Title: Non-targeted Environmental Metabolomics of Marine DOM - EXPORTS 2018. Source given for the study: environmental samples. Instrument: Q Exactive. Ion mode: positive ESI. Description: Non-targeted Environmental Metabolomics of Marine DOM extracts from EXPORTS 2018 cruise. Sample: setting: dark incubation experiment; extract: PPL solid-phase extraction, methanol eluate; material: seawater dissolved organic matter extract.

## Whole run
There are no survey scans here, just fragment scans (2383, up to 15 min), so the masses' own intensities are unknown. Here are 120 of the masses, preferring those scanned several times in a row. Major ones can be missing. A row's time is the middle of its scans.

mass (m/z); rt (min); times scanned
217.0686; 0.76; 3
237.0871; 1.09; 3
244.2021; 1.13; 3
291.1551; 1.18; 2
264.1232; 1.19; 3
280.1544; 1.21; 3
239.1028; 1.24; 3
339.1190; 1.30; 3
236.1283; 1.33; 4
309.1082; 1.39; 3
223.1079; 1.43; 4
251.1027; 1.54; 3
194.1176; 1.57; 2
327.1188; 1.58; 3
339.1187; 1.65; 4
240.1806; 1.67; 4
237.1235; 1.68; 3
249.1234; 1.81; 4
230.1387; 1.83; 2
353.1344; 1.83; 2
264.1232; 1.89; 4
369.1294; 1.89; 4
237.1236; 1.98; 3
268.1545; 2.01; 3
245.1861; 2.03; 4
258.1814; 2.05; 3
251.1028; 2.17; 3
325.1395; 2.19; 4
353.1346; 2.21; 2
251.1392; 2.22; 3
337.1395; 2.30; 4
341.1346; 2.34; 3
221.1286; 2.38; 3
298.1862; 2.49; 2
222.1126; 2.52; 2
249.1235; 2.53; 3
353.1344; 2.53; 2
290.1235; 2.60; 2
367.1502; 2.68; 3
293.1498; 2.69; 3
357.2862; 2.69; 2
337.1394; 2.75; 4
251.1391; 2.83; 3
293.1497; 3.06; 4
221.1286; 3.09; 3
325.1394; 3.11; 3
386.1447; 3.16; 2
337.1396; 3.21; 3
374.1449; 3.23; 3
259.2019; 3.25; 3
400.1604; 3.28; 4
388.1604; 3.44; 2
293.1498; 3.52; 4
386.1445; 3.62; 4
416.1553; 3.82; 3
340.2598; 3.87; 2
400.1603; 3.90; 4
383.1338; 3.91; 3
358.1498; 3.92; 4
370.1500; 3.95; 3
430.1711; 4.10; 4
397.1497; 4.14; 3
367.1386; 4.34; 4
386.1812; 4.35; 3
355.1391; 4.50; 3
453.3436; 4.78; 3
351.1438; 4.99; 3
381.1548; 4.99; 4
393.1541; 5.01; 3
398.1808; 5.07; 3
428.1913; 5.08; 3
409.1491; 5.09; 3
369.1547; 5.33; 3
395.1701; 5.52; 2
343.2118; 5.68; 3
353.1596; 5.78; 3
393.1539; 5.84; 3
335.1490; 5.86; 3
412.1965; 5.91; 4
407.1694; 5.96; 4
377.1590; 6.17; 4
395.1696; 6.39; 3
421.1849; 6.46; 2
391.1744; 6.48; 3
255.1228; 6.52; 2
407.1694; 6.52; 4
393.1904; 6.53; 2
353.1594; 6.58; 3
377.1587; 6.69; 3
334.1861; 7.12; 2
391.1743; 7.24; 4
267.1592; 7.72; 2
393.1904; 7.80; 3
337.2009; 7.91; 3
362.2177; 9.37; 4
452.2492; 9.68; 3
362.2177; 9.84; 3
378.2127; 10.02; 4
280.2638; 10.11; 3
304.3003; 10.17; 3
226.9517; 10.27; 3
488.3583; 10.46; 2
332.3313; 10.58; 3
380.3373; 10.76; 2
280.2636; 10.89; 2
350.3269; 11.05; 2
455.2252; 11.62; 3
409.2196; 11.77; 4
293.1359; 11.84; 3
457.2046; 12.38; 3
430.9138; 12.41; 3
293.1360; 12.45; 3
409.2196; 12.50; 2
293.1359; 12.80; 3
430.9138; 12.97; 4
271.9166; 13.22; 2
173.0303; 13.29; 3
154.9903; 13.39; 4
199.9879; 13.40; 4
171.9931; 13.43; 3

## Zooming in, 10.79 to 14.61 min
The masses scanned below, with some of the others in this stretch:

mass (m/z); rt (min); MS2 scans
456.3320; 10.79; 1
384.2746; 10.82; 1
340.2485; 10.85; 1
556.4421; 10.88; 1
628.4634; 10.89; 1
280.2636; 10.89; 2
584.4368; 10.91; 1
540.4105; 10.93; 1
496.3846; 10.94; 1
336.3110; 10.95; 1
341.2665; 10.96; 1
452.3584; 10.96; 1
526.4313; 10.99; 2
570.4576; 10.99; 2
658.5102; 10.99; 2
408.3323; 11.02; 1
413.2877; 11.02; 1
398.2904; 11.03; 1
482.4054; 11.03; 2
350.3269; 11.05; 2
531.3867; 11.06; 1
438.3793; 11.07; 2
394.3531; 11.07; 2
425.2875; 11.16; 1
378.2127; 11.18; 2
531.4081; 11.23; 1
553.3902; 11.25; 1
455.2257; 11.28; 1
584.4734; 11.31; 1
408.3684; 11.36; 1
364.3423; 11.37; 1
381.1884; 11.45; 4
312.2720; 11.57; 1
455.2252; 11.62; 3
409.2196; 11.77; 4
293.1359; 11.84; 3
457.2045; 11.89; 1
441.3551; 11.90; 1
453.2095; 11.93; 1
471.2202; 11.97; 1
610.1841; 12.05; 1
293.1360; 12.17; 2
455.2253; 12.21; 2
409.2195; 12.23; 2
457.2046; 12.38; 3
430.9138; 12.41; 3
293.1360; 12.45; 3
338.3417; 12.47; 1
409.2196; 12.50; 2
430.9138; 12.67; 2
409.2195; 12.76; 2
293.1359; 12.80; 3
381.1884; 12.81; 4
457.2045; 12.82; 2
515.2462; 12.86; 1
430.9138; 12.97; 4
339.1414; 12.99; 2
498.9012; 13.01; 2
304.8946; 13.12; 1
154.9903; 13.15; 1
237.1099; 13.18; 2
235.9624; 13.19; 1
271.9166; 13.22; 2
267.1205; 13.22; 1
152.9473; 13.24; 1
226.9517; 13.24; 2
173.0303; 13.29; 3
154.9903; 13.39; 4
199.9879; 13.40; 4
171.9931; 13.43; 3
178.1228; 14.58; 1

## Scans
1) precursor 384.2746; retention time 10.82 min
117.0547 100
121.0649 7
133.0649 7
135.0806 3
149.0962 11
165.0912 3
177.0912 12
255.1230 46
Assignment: Ion formula C21H38NO5+; adduct and structure open. Estimated probability 1.00.
Peak formulas, by exact mass: 255.1230 C13H19O5+ loss of C8H19N | 177.0912 C11H13O2+ | 149.0962 C10H13O+ | 133.0649 C9H9O+ | 121.0649 C8H9O+ | 117.0547 C5H9O3+

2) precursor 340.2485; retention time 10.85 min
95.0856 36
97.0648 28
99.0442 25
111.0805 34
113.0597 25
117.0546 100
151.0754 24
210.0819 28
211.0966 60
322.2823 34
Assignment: Ion formula C19H34NO4+; adduct and structure open. Estimated probability 0.98.
Peak formulas, by exact mass: 211.0966 C11H15O4+ loss of C8H19N | 151.0754 C9H11O2+ loss of C10H23NO2 | 117.0546 C5H9O3+ | 113.0597 C6H9O2+ | 111.0805 C7H11O+ | 99.0442 C5H7O2+ | 97.0648 C6H9O+ | 95.0856 C7H11+

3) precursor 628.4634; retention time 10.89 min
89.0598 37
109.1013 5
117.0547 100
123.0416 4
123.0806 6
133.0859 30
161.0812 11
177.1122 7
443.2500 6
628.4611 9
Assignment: [M+NH4]+ of C31H62O11; a weak lead is CCCCCCCCCCCCOCCOCCOCCOCCOCCOCCOCCOCCOCC(=O)OC or something close to it. Estimated probability 0.64. Class: Carboxylic acids and derivatives.
Peak formulas, by exact mass: 628.4611 C31H66NO11+ precursor | 443.2500 C19H39O11+ loss of C12H27N | 177.1122 C8H17O4+ | 161.0812 C7H13O4+ | 133.0859 C6H13O3+ | 117.0547 C5H9O3+ | 109.1013 C8H13+ | 89.0598 C4H9O2+

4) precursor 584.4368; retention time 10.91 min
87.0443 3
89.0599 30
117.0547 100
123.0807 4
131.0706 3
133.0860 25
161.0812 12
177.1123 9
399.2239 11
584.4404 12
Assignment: [M+NH4]+ of C29H58O10; a weak lead is CCCCCCCCCCCCOCCOCCOCCOCCOCCOCCOCCOCC(=O)OC or something close to it. Estimated probability 0.60.
Peak formulas, by exact mass: 584.4404 C29H62NO10+ precursor | 399.2239 C17H35O10+ loss of C12H27N | 177.1123 C8H17O4+ | 161.0812 C7H13O4+ | 133.0860 C6H13O3+ | 117.0547 C5H9O3+ | 89.0599 C4H9O2+

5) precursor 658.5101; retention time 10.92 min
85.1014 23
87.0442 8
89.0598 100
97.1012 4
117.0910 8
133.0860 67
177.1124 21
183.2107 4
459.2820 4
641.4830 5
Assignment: Level 3: related to the [M+NH4]+ ion of Polidocanol, CCCCCCCCCCCCOCCOCCOCCOCCOCCOCCOCCOCCOCCO, with +C3H6O (+58.0419 Da). Formula C33H68O11, [M+NH4]+. The formula is firmer than the structure.
Peak formulas, by exact mass: 641.4830 C33H69O11+ loss of NH3 | 177.1124 C8H17O4+ | 133.0860 C6H13O3+ | 117.0910 C6H13O2+ | 97.1012 C7H13+ | 89.0598 C4H9O2+ | 87.0442 C4H7O2+ | 85.1014 C6H13+

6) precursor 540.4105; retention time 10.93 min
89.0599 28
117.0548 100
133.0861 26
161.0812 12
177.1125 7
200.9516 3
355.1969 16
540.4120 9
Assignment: [M+NH4]+ of C27H54O9; probably CCCCCCCCCCCCOCCOCCOCCOCCOCCOCCOCC(=O)OC or a near isomer. Estimated probability 0.74.
Peak formulas, by exact mass: 540.4120 C27H58NO9+ precursor | 355.1969 C15H31O9+ loss of C12H27N | 177.1125 C8H17O4+ | 161.0812 C7H13O4+ | 133.0861 C6H13O3+ | 117.0548 C5H9O3+ | 89.0599 C4H9O2+

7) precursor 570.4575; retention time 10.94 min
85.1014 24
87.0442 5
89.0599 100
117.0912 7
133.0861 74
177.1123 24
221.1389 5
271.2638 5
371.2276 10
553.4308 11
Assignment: Level 3: related to the [M+NH4]+ ion of Polidocanol, CCCCCCCCCCCCOCCOCCOCCOCCOCCOCCOCCOCCOCCO, with -CH2O (-30.0106 Da). That gives C29H60O9 ([M+NH4]+). Treat the relationship as a lead only.
Peak formulas, by exact mass: 553.4308 C29H61O9+ loss of NH3 | 371.2276 C16H35O9+ loss of C13H29N | 271.2638 C17H35O2+ | 221.1389 C10H21O5+ | 177.1123 C8H17O4+ | 133.0861 C6H13O3+ | 117.0912 C6H13O2+ | 89.0599 C4H9O2+ | 87.0442 C4H7O2+ | 85.1014 C6H13+

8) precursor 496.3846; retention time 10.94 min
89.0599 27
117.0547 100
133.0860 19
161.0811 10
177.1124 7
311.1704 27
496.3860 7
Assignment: [M+NH4]+ of C25H50O8; probably CCCCCCCCCCCCOCCOCCOCCOCCOCCOCC(=O)OC or a near isomer. Estimated probability 0.73.
Peak formulas, by exact mass: 496.3860 C25H54NO8+ precursor | 311.1704 C13H27O8+ loss of C12H27N | 177.1124 C8H17O4+ | 161.0811 C7H13O4+ | 133.0860 C6H13O3+ | 117.0547 C5H9O3+ | 89.0599 C4H9O2+

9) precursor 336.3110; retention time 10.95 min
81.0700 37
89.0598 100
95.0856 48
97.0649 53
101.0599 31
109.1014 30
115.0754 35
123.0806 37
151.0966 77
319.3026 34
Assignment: [M+NH4]+ of C18H38O4; probably Triethylene Glycol Monododecyl Ether, CCCCCCCCCCCCOCCOCCOCCO or a near isomer. Estimated probability 0.73.
Peak formulas, by exact mass: 151.0966 C6H15O4+ loss of C12H27N | 115.0754 C6H11O2+ | 109.1014 C8H13+ | 101.0599 C5H9O2+ | 97.0649 C6H9O+ | 95.0856 C7H11+ | 81.0700 C6H9+

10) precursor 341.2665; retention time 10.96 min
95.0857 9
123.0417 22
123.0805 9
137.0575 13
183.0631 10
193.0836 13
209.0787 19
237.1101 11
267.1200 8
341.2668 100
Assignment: Comes out with scan 9, and together they fit one molecule, C18H38O4, as [M+NH4]+ there and [M+Na]+ here. That would make the ion C18H38NaO4+.
Peak formulas, by exact mass: 341.2668 C18H38NaO4+ precursor | 95.0857 C7H11+

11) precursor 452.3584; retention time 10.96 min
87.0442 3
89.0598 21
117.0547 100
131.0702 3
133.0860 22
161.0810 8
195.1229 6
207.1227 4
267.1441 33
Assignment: Likely formula C23H46O7 ([M+NH4]+, ion C23H50NO7+). Estimated probability 0.96. Class: Carboxylic acids and derivatives.
Peak formulas, by exact mass: 267.1441 C11H23O7+ loss of C12H27N | 195.1229 C8H19O5+ | 161.0810 C7H13O4+ | 133.0860 C6H13O3+ | 117.0547 C5H9O3+ | 89.0598 C4H9O2+
Ranked candidates for C23H46O7 [M+NH4]+: CCCCCCCCCCCCOCCOCCOCCOCCOCC(=O)OC (18%) | something else (82%)

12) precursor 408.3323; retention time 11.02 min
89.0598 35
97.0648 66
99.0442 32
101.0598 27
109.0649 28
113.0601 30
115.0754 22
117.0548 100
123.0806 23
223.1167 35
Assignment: [M+NH4]+ of C21H42O6; a weak lead is methyl 2-[2-[2-(2-dodecoxyethoxy)ethoxy]ethoxy]acetate, CCCCCCCCCCCCOCCOCCOCCOCC(=O)OC or something close to it. Estimated probability 0.65. Class: Carboxylic acids and derivatives. A better scan would help confirm this.
Peak formulas, by exact mass: 117.0548 C5H9O3+ | 115.0754 C6H11O2+ | 113.0601 C6H9O2+ | 109.0649 C7H9O+ | 101.0598 C5H9O2+ | 99.0442 C5H7O2+ | 97.0648 C6H9O+

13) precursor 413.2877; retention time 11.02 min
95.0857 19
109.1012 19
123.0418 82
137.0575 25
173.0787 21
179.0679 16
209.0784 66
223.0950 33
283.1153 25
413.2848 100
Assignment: Appears at about the same time as scan 12, and the two masses fit one molecule, C21H42O6, as [M+NH4]+ there and [M+Na]+ here. [M+Na]+ of C21H42O6; a weak lead is methyl 2-[2-[2-(2-dodecoxyethoxy)ethoxy]ethoxy]acetate, CCCCCCCCCCCCOCCOCCOCCOCC(=O)OC or something close to it. Another ion of the same compound would help confirm this. Estimated probability 0.58.
Peak formulas, by exact mass: 413.2848 C21H42NaO6+ precursor | 173.0787 C6H14NaO4+ | 137.0575 C6H10NaO2+ | 123.0418 C5H8NaO2+ | 109.1012 C8H13+ | 95.0857 C7H11+

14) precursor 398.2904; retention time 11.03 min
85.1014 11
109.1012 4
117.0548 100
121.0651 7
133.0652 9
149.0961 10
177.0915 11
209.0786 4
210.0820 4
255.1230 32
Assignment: Likely formula C22H36O5 ([M+NH4]+, ion C22H40NO5+). Estimated probability 0.97.
Peak formulas, by exact mass: 255.1230 C13H19O5+ loss of C9H21N | 177.0915 C11H13O2+ | 149.0961 C10H13O+ | 133.0652 C9H9O+ | 121.0651 C8H9O+ | 117.0548 C5H9O3+ | 109.1012 C8H13+ | 85.1014 C6H13+

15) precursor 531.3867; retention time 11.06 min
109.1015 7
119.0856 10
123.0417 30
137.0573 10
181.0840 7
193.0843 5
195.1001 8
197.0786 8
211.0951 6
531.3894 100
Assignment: Likely formula C27H56O8 ([M+Na]+, ion C27H56NaO8+). Another ion of the same compound would help confirm this. Estimated probability 0.92.
Peak formulas, by exact mass: 531.3894 C27H56NaO8+ precursor | 119.0856 C9H11+ | 109.1015 C8H13+

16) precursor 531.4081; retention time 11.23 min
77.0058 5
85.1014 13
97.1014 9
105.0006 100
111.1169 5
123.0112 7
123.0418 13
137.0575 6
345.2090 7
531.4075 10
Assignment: Likely formula C30H58O5S ([M+H]+, ion C30H59O5S+). Estimated probability 0.95. Class: Carboxylic acids and derivatives.
Peak formulas, by exact mass: 531.4075 C30H59O5S+ precursor | 345.2090 C18H33O4S+ loss of C12H26O | 123.0112 C3H7O3S+ | 111.1169 C8H15+ | 105.0006 C3H5O2S+ | 97.1014 C7H13+ | 85.1014 C6H13+ | 77.0058 C2H5OS+
Ranked candidates for C30H58O5S [M+H]+: Didodecyl 3,3'-sulphinylbispropionate, CCCCCCCCCCCCOC(=O)CC[S+]([O-])CCC(=O)OCCCCCCCCCCCC (44%) | CCCCCCCCCCCCOC(=O)CCSCCC(=O)OCCCCCCC(O)CCCCC (4%) | CCCCCCCCCCCCOC(=O)CCSCC(O)C(=O)OCCCCCCCCCCCC (3%) | CCCCCCCCCCCCOC(=O)CCSCCC(=O)OCCCCCCCCCCCCO (in silico) (3%) | something else (46%)

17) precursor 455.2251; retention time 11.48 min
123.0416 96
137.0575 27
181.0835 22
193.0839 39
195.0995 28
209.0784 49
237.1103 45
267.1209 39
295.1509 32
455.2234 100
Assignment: Likely formula C21H36O9 ([M+Na]+, ion C21H36NaO9+). Estimated probability 0.92.
Peak formulas, by exact mass: 455.2234 C21H36NaO9+ precursor | 295.1509 C14H24NaO5+ loss of C7H12O4 | 267.1209 C12H20NaO5+ loss of C9H16O4 | 237.1103 C11H18NaO4+ | 209.0784 C9H14NaO4+ | 195.0995 C9H16NaO3+ | 193.0839 C9H14NaO3+ | 181.0835 C8H14NaO3+ | 137.0575 C6H10NaO2+ | 123.0416 C5H8NaO2+

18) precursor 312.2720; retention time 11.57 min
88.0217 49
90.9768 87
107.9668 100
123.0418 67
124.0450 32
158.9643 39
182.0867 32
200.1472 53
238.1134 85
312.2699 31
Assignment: No annotation.

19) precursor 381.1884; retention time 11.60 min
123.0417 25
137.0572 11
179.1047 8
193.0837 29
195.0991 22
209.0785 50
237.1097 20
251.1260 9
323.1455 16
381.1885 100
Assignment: Likely formula C18H30O7 ([M+Na]+, ion C18H30NaO7+). Estimated probability 0.96.
Peak formulas, by exact mass: 381.1885 C18H30NaO7+ precursor | 251.1260 C12H20NaO4+ loss of C6H10O3 | 237.1097 C11H18NaO4+ loss of C7H12O3 | 209.0785 C9H14NaO4+ loss of C9H16O3 | 195.0991 C9H16NaO3+ loss of C9H14O4 | 193.0837 C9H14NaO3+ loss of C9H16O4 | 179.1047 C9H16NaO2+ | 137.0572 C6H10NaO2+ | 123.0417 C5H8NaO2+

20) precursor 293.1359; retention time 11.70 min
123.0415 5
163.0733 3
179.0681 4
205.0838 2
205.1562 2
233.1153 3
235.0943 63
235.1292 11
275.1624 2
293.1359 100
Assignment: Likely formula C14H22O5 ([M+Na]+, ion C14H22NaO5+). Estimated probability 0.97.
Peak formulas, by exact mass: 293.1359 C14H22NaO5+ precursor | 235.0943 C11H16NaO4+ loss of C3H6O | 233.1153 C12H18NaO3+ loss of C2H4O2 | 179.0681 C8H12NaO3+ loss of C6H10O2 | 163.0733 C8H12NaO2+ loss of C6H10O3 | 123.0415 C5H8NaO2+ loss of C9H14O3

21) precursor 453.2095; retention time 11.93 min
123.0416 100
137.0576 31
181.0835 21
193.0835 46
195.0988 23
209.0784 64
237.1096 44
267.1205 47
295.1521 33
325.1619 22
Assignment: Likely formula C21H34O9 ([M+Na]+, ion C21H34NaO9+). Estimated probability 0.75.
Peak formulas, by exact mass: 325.1619 C15H26NaO6+ loss of C6H8O3 | 295.1521 C14H24NaO5+ loss of C7H10O4 | 267.1205 C12H20NaO5+ loss of C9H14O4 | 237.1096 C11H18NaO4+ | 209.0784 C9H14NaO4+ | 195.0988 C9H16NaO3+ | 193.0835 C9H14NaO3+ | 181.0835 C8H14NaO3+ | 137.0576 C6H10NaO2+ | 123.0416 C5H8NaO2+

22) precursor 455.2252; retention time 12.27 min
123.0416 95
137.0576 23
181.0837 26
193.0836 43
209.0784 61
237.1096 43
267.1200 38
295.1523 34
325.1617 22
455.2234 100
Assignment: Likely formula C21H36O9 ([M+Na]+, ion C21H36NaO9+). Estimated probability 0.92.
Peak formulas, by exact mass: 455.2234 C21H36NaO9+ precursor | 325.1617 C15H26NaO6+ loss of C6H10O3 | 295.1523 C14H24NaO5+ loss of C7H12O4 | 267.1200 C12H20NaO5+ loss of C9H16O4 | 237.1096 C11H18NaO4+ | 209.0784 C9H14NaO4+ | 193.0836 C9H14NaO3+ | 181.0837 C8H14NaO3+ | 137.0576 C6H10NaO2+ | 123.0416 C5H8NaO2+

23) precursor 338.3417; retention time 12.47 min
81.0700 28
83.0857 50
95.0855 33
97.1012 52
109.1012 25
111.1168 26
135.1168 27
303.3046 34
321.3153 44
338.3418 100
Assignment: Likely formula C22H43NO ([M+H]+, ion C22H44NO+). Estimated probability 0.97.
Peak formulas, by exact mass: 338.3418 C22H44NO+ precursor | 321.3153 C22H41O+ loss of NH3 | 303.3046 C22H39+ loss of H2O + NH3 | 135.1168 C10H15+ | 111.1168 C8H15+ | 109.1012 C8H13+ | 97.1012 C7H13+ | 95.0855 C7H11+ | 83.0857 C6H11+ | 81.0700 C6H9+

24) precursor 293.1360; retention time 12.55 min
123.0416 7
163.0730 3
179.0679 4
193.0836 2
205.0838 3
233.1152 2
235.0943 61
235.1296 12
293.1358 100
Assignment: Likely formula C14H22O5 ([M+Na]+, ion C14H22NaO5+). Estimated probability 0.98.
Peak formulas, by exact mass: 293.1358 C14H22NaO5+ precursor | 235.0943 C11H16NaO4+ loss of C3H6O | 205.0838 C10H14NaO3+ loss of C4H8O2 | 179.0679 C8H12NaO3+ loss of C6H10O2 | 163.0730 C8H12NaO2+ loss of C6H10O3 | 123.0416 C5H8NaO2+ loss of C9H14O3

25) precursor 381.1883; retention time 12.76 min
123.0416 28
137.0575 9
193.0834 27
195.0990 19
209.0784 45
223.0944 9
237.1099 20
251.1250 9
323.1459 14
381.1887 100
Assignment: Likely formula C18H30O7 ([M+Na]+, ion C18H30NaO7+). Estimated probability 0.96.
Peak formulas, by exact mass: 381.1887 C18H30NaO7+ precursor | 323.1459 C15H24NaO6+ loss of C3H6O | 251.1250 C12H20NaO4+ loss of C6H10O3 | 237.1099 C11H18NaO4+ loss of C7H12O3 | 223.0944 C10H16NaO4+ loss of C8H14O3 | 209.0784 C9H14NaO4+ loss of C9H16O3 | 195.0990 C9H16NaO3+ loss of C9H14O4 | 193.0834 C9H14NaO3+ loss of C9H16O4 | 137.0575 C6H10NaO2+ | 123.0416 C5H8NaO2+

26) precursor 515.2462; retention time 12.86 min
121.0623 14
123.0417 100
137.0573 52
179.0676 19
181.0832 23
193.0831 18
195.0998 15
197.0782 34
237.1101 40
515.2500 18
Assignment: Likely formula C23H40O11 ([M+Na]+, ion C23H40NaO11+). Estimated probability 0.75.
Peak formulas, by exact mass: 515.2500 C23H40NaO11+ precursor | 237.1101 C11H18NaO4+ | 197.0782 C8H14NaO4+ | 195.0998 C9H16NaO3+ | 193.0831 C9H14NaO3+ | 181.0832 C8H14NaO3+ | 179.0676 C8H12NaO3+ | 137.0573 C6H10NaO2+ | 123.0417 C5H8NaO2+ | 121.0623 C6H10NaO+

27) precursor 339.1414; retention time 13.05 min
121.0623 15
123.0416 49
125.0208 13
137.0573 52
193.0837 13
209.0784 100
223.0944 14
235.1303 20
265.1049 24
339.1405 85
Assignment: Likely formula C15H24O7 ([M+Na]+, ion C15H24NaO7+). Estimated probability 0.90.
Peak formulas, by exact mass: 339.1405 C15H24NaO7+ precursor | 265.1049 C12H18NaO5+ loss of C3H6O2 | 235.1303 C12H20NaO3+ loss of C3H4O4 | 223.0944 C10H16NaO4+ loss of C5H8O3 | 209.0784 C9H14NaO4+ loss of C6H10O3 | 193.0837 C9H14NaO3+ loss of C6H10O4 | 137.0573 C6H10NaO2+ | 125.0208 C4H6NaO3+ | 123.0416 C5H8NaO2+ | 121.0623 C6H10NaO+

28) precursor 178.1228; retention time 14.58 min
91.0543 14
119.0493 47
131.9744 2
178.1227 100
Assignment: Ion formula C11H16NO+; adduct and structure open. Estimated probability 1.00.
Peak formulas, by exact mass: 178.1227 C11H16NO+ precursor | 119.0493 C8H7O+ loss of C3H9N | 91.0543 C7H7+ loss of C4H9NO
Ranked candidates for C11H16NO [M]+: trimethyl(phenacyl)azanium, C[N+](C)(C)CC(=O)c1ccccc1 (51%) | something else (49%)

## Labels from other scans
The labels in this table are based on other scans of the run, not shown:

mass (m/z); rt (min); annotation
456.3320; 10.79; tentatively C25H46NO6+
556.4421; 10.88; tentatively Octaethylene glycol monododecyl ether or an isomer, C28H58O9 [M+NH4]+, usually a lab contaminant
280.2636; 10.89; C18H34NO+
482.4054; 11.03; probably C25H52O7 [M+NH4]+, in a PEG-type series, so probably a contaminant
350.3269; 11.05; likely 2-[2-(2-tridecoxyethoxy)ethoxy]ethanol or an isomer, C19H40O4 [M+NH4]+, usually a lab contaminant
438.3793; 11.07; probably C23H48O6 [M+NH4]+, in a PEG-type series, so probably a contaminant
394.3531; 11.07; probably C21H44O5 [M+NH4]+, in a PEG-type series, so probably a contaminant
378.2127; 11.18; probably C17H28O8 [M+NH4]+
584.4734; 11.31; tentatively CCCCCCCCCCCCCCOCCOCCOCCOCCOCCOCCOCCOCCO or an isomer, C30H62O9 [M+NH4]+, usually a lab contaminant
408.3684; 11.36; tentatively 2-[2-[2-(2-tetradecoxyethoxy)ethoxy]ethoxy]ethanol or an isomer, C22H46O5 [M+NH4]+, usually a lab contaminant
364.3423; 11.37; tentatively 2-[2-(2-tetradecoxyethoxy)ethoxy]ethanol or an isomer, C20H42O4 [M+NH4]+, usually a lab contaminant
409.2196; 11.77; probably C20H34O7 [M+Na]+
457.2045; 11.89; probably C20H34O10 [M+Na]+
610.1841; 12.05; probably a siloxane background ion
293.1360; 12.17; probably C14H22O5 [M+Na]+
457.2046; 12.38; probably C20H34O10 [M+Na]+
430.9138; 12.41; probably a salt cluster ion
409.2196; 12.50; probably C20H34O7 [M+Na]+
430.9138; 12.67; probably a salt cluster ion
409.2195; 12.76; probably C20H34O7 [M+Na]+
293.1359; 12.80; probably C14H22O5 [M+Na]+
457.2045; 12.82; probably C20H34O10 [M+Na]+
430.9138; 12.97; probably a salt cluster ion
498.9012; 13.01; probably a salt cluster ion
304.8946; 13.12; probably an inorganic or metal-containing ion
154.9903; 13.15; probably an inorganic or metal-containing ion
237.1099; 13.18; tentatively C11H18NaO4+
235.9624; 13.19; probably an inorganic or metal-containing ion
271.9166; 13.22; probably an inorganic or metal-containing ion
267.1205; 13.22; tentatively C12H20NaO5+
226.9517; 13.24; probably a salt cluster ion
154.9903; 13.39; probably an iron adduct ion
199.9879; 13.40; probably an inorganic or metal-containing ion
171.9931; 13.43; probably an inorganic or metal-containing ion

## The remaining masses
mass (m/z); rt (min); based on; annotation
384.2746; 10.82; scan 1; C21H38NO5+, in a PEG-type series, so probably a contaminant
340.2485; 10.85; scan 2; C19H34NO4+, in a PEG-type series, so probably a contaminant
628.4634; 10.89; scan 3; tentatively CCCCCCCCCCCCOCCOCCOCCOCCOCCOCCOCCOCCOCC(=O)OC or an isomer, C31H62O11 [M+NH4]+, usually a lab contaminant
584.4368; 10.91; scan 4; tentatively CCCCCCCCCCCCOCCOCCOCCOCCOCCOCCOCCOCC(=O)OC or an isomer, C29H58O10 [M+NH4]+, usually a lab contaminant
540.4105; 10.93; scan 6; likely CCCCCCCCCCCCOCCOCCOCCOCCOCCOCCOCC(=O)OC or an isomer, C27H54O9 [M+NH4]+, usually a lab contaminant
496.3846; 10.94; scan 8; likely CCCCCCCCCCCCOCCOCCOCCOCCOCCOCC(=O)OC or an isomer, C25H50O8 [M+NH4]+, usually a lab contaminant
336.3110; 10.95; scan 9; likely Triethylene Glycol Monododecyl Ether or an isomer, C18H38O4 [M+NH4]+, usually a lab contaminant
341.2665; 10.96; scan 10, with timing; probably [M+Na]+ of the molecule that gives 336.3110 (likely Triethylene Glycol Monododecyl Ether or an isomer), usually a lab contaminant
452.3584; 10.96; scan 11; probably C23H46O7 [M+NH4]+, in a PEG-type series, so probably a contaminant
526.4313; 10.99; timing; probably [M+NH4]+ of the molecule that gives 531.3867 (C27H56O8)
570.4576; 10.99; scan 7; probably C29H60O9 [M+NH4]+, in a PEG-type series, so probably a contaminant
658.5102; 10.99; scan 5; probably C33H68O11 [M+NH4]+
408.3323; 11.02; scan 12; tentatively methyl 2-[2-[2-(2-dodecoxyethoxy)ethoxy]ethoxy]acetate or an isomer, C21H42O6 [M+NH4]+, usually a lab contaminant
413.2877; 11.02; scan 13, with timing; probably [M+Na]+ of the molecule that gives 408.3323 (C21H42O6), usually a lab contaminant
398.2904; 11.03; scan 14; probably C22H36O5 [M+NH4]+
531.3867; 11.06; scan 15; probably C27H56O8 [M+Na]+
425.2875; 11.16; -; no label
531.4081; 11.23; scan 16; probably C30H58O5S [M+H]+
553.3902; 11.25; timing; probably [M+Na]+ of the molecule that gives 531.4081 (C30H58O5S)
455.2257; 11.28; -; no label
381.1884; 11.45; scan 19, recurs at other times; probably C18H30O7 [M+Na]+ (perhaps background, or a peak's tail)
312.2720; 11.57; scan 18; no label
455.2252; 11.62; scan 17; probably C21H36O9 [M+Na]+
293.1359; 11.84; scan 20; probably C14H22O5 [M+Na]+
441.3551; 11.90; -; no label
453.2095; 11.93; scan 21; probably C21H34O9 [M+Na]+
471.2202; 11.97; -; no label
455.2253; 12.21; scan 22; probably C21H36O9 [M+Na]+
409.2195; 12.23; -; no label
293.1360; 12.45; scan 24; probably C14H22O5 [M+Na]+
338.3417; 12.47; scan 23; probably C22H43NO [M+H]+
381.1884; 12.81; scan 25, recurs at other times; probably C18H30O7 [M+Na]+ (perhaps background, or a peak's tail)
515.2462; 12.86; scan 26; probably C23H40O11 [M+Na]+
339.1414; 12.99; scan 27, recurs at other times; probably C15H24O7 [M+Na]+ (perhaps background, or a peak's tail)
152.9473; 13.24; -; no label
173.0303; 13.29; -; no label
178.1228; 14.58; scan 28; C11H16NO+

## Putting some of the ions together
- At 10.95 min, 2 masses probably come from one molecule, likely Triethylene Glycol Monododecyl Ether or an isomer (C18H38O4), usually a lab contaminant: 336.3110 [M+NH4]+ and 341.2665 [M+Na]+.
- At 11.02 min, 2 masses probably come from one molecule, tentatively methyl 2-[2-[2-(2-dodecoxyethoxy)ethoxy]ethoxy]acetate or an isomer (C21H42O6), usually a lab contaminant: 408.3323 [M+NH4]+ and 413.2877 [M+Na]+.
- At 11.06 min, 2 masses probably come from one molecule, C27H56O8: 531.3867 [M+Na]+ and 526.4313 [M+NH4]+.
- At 11.23 min, 2 masses probably come from one molecule, C30H58O5S: 531.4081 [M+H]+ and 553.3902 [M+Na]+.